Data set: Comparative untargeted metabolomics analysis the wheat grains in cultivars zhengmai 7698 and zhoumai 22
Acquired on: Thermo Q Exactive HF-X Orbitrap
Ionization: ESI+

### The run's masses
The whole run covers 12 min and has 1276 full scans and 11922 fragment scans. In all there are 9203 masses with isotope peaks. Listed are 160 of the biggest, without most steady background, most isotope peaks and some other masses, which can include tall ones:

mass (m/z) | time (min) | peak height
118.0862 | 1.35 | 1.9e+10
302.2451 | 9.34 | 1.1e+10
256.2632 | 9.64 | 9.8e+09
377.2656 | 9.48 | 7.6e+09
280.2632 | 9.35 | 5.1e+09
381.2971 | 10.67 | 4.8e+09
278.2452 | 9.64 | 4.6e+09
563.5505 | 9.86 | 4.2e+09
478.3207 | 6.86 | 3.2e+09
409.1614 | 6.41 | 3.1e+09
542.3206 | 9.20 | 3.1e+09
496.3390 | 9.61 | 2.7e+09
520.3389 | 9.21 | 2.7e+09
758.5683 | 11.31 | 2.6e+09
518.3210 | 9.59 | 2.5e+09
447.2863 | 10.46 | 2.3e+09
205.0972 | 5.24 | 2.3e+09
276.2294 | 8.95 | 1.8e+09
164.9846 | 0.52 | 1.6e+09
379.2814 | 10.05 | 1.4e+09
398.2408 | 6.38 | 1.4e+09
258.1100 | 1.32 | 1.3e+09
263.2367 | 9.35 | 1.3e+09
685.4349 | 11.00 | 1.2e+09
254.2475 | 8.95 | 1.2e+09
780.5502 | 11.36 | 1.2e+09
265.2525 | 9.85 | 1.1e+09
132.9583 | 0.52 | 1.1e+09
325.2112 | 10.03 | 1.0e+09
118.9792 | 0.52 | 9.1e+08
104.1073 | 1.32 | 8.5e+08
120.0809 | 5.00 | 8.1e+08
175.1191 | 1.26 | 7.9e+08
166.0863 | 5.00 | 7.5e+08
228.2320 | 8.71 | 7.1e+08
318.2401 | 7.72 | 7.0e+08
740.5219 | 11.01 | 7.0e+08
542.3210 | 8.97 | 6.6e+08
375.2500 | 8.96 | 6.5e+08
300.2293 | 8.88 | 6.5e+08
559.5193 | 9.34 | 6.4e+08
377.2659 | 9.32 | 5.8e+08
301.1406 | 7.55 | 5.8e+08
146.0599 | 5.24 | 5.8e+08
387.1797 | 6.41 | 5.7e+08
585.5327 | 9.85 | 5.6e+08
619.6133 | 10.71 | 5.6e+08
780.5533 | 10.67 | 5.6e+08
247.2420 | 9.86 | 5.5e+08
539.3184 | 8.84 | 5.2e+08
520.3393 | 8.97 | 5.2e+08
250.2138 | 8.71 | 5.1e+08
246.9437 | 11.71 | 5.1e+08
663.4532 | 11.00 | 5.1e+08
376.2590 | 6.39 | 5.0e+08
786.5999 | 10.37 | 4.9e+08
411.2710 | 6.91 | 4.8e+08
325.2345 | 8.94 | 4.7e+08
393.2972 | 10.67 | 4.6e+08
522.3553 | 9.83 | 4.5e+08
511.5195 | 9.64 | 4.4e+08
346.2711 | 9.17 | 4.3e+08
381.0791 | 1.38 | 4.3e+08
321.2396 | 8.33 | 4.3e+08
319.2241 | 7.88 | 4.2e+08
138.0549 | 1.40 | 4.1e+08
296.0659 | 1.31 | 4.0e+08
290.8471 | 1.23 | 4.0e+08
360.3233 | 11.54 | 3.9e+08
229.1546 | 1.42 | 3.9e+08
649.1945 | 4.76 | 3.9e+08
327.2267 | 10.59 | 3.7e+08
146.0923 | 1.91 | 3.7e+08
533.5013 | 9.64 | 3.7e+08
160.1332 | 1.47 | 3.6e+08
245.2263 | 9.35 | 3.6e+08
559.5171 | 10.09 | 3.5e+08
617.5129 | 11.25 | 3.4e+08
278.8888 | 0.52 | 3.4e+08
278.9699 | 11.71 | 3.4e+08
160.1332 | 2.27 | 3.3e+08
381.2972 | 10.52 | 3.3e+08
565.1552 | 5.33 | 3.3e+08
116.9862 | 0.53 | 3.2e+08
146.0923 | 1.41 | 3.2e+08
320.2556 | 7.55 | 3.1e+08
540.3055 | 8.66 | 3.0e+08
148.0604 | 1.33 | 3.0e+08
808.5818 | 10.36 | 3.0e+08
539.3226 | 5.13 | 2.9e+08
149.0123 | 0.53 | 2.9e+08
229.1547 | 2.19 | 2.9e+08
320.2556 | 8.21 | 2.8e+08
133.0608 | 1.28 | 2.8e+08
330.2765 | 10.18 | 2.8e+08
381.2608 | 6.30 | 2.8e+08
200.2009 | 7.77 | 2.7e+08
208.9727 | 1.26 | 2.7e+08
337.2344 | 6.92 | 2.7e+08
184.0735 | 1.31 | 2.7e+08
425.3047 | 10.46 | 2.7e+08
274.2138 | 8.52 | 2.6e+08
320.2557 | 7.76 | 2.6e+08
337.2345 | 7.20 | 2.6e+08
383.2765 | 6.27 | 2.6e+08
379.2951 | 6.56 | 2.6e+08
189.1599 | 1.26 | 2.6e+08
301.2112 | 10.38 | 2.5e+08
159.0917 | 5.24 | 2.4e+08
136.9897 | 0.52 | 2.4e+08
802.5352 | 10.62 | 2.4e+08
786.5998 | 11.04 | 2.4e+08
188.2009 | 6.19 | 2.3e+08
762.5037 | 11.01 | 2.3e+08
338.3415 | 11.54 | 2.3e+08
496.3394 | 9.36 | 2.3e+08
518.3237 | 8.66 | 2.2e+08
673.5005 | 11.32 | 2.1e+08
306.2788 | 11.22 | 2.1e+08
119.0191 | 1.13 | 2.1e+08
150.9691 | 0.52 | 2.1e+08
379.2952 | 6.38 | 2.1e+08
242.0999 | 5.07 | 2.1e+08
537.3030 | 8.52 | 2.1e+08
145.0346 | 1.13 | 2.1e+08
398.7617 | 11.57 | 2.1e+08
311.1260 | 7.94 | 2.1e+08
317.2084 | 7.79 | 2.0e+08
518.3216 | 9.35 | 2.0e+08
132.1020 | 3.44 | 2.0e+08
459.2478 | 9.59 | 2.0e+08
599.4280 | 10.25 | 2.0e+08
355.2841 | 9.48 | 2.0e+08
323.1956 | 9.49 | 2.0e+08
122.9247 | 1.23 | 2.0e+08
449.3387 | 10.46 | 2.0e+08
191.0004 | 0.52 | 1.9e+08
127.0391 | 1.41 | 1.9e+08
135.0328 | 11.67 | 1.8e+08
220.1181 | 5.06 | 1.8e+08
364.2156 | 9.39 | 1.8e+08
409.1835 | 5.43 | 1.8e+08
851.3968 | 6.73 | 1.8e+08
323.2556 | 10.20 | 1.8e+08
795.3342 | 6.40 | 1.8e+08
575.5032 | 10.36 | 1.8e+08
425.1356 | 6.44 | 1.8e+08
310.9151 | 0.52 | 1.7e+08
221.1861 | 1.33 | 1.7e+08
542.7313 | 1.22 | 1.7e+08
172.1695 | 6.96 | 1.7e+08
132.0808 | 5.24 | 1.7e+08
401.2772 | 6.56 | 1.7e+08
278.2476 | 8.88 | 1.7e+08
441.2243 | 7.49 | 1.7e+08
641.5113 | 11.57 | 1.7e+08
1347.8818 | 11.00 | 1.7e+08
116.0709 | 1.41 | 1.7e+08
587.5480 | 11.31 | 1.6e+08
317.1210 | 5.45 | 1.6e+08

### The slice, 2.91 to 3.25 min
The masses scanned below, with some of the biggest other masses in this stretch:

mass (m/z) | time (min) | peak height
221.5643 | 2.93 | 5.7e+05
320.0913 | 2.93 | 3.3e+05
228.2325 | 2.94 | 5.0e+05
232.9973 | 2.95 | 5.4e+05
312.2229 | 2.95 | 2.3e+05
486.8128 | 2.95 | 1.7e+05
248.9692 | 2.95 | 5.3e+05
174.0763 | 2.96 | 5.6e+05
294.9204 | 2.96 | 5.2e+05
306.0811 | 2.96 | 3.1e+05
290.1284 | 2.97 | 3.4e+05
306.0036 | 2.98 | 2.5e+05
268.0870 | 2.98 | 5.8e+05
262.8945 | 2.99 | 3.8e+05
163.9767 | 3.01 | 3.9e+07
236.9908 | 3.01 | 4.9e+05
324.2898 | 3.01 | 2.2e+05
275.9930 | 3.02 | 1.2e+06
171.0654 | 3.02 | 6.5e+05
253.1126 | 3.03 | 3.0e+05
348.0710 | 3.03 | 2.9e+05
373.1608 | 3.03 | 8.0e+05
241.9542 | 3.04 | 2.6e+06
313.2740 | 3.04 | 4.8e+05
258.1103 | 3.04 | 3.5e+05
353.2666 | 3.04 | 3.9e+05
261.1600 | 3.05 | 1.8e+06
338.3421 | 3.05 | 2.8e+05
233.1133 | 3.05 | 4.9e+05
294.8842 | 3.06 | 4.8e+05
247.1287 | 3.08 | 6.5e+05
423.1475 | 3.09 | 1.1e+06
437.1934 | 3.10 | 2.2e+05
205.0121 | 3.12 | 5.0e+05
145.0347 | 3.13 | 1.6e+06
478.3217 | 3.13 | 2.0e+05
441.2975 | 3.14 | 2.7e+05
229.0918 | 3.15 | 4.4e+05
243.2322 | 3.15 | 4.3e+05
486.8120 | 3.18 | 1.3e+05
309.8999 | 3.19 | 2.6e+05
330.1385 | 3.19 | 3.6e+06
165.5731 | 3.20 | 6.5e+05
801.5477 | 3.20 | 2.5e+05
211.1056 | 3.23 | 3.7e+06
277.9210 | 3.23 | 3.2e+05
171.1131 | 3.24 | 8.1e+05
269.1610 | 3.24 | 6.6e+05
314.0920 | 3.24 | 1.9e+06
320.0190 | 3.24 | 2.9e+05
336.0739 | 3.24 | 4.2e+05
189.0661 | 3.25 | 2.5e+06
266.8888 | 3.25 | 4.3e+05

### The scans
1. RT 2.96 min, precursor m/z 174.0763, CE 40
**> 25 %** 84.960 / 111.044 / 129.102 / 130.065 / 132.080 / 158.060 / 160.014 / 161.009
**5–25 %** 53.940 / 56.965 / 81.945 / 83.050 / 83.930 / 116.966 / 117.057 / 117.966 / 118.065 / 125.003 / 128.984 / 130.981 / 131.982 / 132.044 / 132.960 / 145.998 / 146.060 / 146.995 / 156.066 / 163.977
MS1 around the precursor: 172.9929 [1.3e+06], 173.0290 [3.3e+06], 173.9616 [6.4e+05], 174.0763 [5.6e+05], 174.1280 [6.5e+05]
Best ion formula, uncertain: C7H12NO4+. This ion alone may not settle the call. Some main peaks are unassigned, so the spectrum may be mixed. The spectrum may be mixed.

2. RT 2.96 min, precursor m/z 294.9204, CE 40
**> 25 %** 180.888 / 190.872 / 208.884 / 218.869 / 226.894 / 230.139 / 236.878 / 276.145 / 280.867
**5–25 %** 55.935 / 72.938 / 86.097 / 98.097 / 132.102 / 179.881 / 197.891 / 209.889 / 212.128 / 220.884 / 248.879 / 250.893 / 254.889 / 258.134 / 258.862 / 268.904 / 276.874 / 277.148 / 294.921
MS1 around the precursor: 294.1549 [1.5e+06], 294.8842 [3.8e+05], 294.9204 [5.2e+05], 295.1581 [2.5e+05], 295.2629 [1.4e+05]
Reads as inorganic or metal-containing ion. A better scan would help confirm this. The spectrum may be mixed.

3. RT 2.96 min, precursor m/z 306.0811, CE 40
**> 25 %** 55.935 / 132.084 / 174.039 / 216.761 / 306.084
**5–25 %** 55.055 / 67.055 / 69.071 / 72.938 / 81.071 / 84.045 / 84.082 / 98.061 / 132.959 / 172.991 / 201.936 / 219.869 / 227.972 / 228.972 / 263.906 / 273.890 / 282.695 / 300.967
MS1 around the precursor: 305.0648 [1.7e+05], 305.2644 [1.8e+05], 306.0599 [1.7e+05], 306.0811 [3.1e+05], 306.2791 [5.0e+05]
Mass differences fit C5H8O4 to 174.039. Small ions: 98.061 C5H8NO+, 84.082 C5H10N+, 84.045 C4H6NO+, 81.071 C6H9+, 69.071 C5H9+, 67.055 C5H7+. No formula scored well. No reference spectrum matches. The spectrum may be mixed.

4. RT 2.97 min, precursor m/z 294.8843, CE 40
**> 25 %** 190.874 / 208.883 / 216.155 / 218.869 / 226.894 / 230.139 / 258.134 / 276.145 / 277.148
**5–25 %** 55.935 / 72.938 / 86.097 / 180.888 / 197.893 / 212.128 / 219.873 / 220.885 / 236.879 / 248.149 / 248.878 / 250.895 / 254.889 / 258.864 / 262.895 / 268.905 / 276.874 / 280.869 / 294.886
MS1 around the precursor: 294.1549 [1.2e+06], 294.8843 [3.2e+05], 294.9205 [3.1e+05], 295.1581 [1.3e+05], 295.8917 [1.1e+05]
Likely iron adduct ion: Fe2C4H7O8+. The spectrum may be mixed.

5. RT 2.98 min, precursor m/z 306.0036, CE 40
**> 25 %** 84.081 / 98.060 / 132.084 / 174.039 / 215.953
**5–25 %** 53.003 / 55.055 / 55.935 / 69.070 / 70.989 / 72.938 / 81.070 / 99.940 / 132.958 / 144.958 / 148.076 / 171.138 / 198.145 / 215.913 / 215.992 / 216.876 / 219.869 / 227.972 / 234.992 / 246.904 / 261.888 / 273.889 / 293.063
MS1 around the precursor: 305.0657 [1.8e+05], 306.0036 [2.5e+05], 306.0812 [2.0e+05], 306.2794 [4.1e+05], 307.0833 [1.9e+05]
Small ions: 98.060 C5H8NO+, 84.081 C5H10N+, 81.070 C6H9+, 69.070 C5H9+, 55.055 C4H7+. No formula scored well. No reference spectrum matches. The spectrum may be mixed.

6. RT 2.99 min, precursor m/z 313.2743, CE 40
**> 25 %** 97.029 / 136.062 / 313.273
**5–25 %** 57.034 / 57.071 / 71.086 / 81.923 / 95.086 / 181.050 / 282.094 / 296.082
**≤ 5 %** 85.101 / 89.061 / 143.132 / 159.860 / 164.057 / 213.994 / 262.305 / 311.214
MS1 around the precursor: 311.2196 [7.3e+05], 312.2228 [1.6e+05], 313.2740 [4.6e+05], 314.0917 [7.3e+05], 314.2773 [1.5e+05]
Best ion formula, uncertain: C19H37O3+. The call may need more than this one scan.

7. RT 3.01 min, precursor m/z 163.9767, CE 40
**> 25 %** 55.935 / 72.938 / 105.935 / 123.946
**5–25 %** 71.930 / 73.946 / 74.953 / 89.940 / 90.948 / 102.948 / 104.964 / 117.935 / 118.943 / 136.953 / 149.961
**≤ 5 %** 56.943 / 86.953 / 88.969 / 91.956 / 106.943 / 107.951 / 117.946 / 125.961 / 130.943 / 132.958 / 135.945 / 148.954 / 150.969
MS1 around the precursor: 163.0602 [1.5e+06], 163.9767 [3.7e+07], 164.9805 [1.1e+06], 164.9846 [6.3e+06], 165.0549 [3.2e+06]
Reads as inorganic or metal-containing ion.

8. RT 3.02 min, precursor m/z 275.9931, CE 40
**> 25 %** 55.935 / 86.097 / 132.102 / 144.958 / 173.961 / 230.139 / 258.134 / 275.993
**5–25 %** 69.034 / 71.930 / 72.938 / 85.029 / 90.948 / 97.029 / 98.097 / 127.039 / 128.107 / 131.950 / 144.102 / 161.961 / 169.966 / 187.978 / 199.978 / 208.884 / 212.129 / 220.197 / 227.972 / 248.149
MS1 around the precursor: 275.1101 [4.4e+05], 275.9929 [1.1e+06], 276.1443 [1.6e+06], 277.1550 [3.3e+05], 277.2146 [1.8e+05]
Reads as inorganic or metal-containing ion. A better scan would help confirm this. The spectrum may be mixed.

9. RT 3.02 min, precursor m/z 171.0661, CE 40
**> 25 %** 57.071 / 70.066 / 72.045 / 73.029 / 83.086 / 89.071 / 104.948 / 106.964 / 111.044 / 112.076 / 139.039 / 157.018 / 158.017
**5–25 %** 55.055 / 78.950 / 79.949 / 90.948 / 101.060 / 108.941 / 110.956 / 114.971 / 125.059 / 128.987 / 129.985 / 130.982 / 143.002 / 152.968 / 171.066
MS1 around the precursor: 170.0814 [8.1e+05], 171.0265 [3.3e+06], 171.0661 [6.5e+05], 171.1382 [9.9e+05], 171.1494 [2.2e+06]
Mass differences fit C2H4O2 to 111.044. Small ions: 111.044 C6H7O2+, 89.071 C3H9N2O+, 83.086 C6H11+, 73.029 C3H5O2+, 57.071 C4H9+, 55.055 C4H7+. No formula scored well. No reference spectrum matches. The spectrum may be mixed.

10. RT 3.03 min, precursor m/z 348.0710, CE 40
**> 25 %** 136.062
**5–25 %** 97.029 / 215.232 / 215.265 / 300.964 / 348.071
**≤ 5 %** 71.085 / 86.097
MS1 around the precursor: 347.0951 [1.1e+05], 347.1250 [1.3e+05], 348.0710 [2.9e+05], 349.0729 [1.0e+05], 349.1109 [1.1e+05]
Small ions: 136.062 C5H6N5+, 97.029 C5H5O2+. No formula scored well. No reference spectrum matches.

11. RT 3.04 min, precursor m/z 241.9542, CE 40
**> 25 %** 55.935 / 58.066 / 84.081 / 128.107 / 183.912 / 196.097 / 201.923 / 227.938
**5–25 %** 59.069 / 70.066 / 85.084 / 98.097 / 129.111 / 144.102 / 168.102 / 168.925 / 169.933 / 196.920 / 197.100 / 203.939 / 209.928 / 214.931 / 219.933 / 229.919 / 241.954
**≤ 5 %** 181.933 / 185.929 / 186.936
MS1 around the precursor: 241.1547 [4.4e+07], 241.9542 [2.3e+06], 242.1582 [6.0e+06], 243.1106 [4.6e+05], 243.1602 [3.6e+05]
Likely iron adduct ion: FeC4H10O6S+. The spectrum may be mixed.

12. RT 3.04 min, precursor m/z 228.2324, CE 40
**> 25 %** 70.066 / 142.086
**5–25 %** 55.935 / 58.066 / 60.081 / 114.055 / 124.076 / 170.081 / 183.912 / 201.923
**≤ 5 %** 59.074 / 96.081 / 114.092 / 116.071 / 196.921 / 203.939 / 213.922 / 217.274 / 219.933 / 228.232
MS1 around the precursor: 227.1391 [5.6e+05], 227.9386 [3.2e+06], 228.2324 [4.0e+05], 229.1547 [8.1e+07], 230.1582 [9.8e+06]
Small ions: 70.066 C4H8N+, 60.081 C3H10N+, 58.066 C3H8N+. No formula scored well. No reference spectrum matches. The spectrum may be mixed.

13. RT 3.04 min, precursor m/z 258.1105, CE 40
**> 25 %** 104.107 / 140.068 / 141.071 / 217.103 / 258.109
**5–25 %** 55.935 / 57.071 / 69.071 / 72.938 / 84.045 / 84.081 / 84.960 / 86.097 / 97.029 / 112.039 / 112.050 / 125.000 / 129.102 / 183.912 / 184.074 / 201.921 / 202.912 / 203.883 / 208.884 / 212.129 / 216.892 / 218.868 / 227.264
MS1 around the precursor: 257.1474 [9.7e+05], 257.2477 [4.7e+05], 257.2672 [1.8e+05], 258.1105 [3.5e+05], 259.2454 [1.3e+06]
The ion is C8H21NO6P+. The spectrum may be mixed.

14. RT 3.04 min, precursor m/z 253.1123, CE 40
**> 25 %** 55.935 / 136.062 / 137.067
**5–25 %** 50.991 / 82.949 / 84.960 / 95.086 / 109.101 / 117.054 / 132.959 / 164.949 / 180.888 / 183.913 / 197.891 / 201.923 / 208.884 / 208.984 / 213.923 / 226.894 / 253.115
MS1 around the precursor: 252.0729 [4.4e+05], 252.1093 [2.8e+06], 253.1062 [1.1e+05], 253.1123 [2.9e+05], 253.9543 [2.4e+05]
[M+H]+ of C10H13N5O3; best candidate, uncertain: Deoxyadenosine, Nc1ncnc2c1ncn2C1CC(O)C(CO)O1. What was isolated is the M+1 isotope of that ion. The spectrum may be mixed.

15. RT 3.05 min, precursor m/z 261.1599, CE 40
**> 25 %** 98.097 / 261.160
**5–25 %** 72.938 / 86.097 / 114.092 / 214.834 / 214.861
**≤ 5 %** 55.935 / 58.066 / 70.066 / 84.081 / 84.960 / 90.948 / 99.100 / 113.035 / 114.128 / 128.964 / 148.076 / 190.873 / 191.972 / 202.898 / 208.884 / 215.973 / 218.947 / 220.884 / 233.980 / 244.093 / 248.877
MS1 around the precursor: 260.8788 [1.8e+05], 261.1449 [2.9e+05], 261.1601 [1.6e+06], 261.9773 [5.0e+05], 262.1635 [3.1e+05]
Small ions: 114.092 C6H12NO+, 98.097 C6H12N+, 86.097 C5H12N+, 84.081 C5H10N+. Tentative formulas, best first: C15H21N2O2+, score 0.46. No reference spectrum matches.

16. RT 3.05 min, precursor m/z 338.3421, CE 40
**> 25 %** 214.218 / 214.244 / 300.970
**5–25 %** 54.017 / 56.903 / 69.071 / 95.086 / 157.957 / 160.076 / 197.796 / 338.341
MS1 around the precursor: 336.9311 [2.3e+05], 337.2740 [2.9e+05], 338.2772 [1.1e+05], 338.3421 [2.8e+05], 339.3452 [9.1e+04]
Best ion formula, uncertain: C22H44NO+.
Fragment ions: 338.341 = C22H44NO+ precursor; 214.218 = C13H28NO+ (loss of C9H16); 95.086 = C7H11+; 69.071 = C5H9+

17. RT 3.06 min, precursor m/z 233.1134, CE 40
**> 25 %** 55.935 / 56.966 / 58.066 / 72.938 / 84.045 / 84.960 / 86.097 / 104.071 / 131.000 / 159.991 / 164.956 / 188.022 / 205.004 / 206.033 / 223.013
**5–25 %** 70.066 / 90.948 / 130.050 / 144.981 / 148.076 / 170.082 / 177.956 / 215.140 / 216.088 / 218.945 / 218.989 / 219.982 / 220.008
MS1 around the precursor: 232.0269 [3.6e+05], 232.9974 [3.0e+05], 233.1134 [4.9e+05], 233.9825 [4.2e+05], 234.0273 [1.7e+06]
Best ion formula, uncertain: C9H17N2O5+. The call may need more than this one scan. Some main peaks are unassigned, so the spectrum may be mixed. The spectrum may be mixed.

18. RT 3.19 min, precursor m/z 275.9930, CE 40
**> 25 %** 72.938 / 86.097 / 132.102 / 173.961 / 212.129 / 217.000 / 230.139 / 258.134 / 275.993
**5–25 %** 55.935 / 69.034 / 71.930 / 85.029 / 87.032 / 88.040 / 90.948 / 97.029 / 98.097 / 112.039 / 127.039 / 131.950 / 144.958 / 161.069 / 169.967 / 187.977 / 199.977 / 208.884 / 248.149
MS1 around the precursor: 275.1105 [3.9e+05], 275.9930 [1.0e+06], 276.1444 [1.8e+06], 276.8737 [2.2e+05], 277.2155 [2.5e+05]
Reads as inorganic or metal-containing ion. A better scan would help confirm this. The spectrum may be mixed.

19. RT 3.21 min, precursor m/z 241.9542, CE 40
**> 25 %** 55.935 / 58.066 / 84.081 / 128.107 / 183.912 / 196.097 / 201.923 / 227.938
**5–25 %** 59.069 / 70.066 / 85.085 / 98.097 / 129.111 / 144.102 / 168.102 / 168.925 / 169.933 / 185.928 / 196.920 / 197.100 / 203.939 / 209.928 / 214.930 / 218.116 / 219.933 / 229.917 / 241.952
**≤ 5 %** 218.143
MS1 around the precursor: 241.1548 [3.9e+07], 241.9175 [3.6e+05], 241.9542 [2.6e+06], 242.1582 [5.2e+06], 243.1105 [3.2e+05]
Likely iron adduct ion: FeC4H10O6S+. The spectrum may be mixed.

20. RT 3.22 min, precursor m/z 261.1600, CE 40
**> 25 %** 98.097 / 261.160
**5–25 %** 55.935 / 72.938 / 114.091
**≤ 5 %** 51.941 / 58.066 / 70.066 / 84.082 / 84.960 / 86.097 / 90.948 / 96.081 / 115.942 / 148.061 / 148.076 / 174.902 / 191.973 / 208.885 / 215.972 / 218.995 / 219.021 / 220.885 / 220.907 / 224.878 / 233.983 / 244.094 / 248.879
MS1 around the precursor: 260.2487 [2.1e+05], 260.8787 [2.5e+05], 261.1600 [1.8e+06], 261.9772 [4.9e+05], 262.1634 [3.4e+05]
Small ions: 114.091 C6H12NO+, 98.097 C6H12N+, 86.097 C5H12N+, 84.082 C5H10N+. Tentative formulas, best first: C15H21N2O2+, score 0.50. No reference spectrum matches.

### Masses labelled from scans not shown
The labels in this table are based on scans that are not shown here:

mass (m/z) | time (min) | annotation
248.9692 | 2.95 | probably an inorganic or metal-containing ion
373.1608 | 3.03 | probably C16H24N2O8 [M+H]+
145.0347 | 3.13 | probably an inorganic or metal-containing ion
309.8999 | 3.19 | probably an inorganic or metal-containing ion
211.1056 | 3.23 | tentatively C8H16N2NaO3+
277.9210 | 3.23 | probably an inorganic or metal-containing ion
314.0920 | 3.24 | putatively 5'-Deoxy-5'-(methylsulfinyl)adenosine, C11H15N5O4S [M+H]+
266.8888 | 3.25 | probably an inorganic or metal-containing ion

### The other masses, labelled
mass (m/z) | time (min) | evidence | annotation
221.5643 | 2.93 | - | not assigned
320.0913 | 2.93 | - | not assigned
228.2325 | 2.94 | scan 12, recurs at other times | not assigned (perhaps background, or a peak's tail)
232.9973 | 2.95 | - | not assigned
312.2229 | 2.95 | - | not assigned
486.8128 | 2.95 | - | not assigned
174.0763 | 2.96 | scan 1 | tentatively C7H12NO4+ (the spectrum may be mixed)
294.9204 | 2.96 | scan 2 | probably an inorganic or metal-containing ion
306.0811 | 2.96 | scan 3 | not assigned
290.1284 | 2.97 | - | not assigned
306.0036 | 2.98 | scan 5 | not assigned
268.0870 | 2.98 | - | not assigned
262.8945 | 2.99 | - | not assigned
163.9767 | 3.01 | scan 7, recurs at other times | probably an inorganic or metal-containing ion (perhaps background, or a peak's tail)
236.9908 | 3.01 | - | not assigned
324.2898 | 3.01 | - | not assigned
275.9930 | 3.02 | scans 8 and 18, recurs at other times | probably an inorganic or metal-containing ion (perhaps background, or a peak's tail)
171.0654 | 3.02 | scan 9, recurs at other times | not assigned (perhaps background, or a peak's tail)
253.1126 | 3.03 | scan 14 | perhaps an isotope peak of C10H14N5O3+
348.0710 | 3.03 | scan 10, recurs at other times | not assigned (perhaps background, or a peak's tail)
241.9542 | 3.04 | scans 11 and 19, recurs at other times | probably an iron adduct ion (perhaps background, or a peak's tail)
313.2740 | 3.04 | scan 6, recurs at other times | tentatively C19H37O3+ (perhaps background, or a peak's tail)
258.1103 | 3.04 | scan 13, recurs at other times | probably C8H21NO6P+ (the spectrum may be mixed) (perhaps background, or a peak's tail)
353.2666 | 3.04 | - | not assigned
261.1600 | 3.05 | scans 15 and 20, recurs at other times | not assigned (perhaps background, or a peak's tail)
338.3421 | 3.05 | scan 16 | tentatively C22H44NO+
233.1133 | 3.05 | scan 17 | tentatively C9H17N2O5+ (the spectrum may be mixed)
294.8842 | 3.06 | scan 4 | probably an iron adduct ion
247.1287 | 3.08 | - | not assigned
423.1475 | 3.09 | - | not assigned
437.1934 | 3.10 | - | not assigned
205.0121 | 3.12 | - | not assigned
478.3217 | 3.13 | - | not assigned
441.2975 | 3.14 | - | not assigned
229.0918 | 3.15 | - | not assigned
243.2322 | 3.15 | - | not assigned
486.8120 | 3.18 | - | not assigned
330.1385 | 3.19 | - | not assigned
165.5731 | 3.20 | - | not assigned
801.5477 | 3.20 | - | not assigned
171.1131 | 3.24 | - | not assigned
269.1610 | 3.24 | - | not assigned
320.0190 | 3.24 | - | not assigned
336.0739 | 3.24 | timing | probably [M+Na]+ of the molecule that gives 314.0920 (putatively 5'-Deoxy-5'-(methylsulfinyl)adenosine)
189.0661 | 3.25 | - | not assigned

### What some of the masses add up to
- At 3.24 min, 2 masses probably come from one molecule, putatively 5'-Deoxy-5'-(methylsulfinyl)adenosine (C11H15N5O4S): 314.0920 [M+H]+ and 336.0739 [M+Na]+.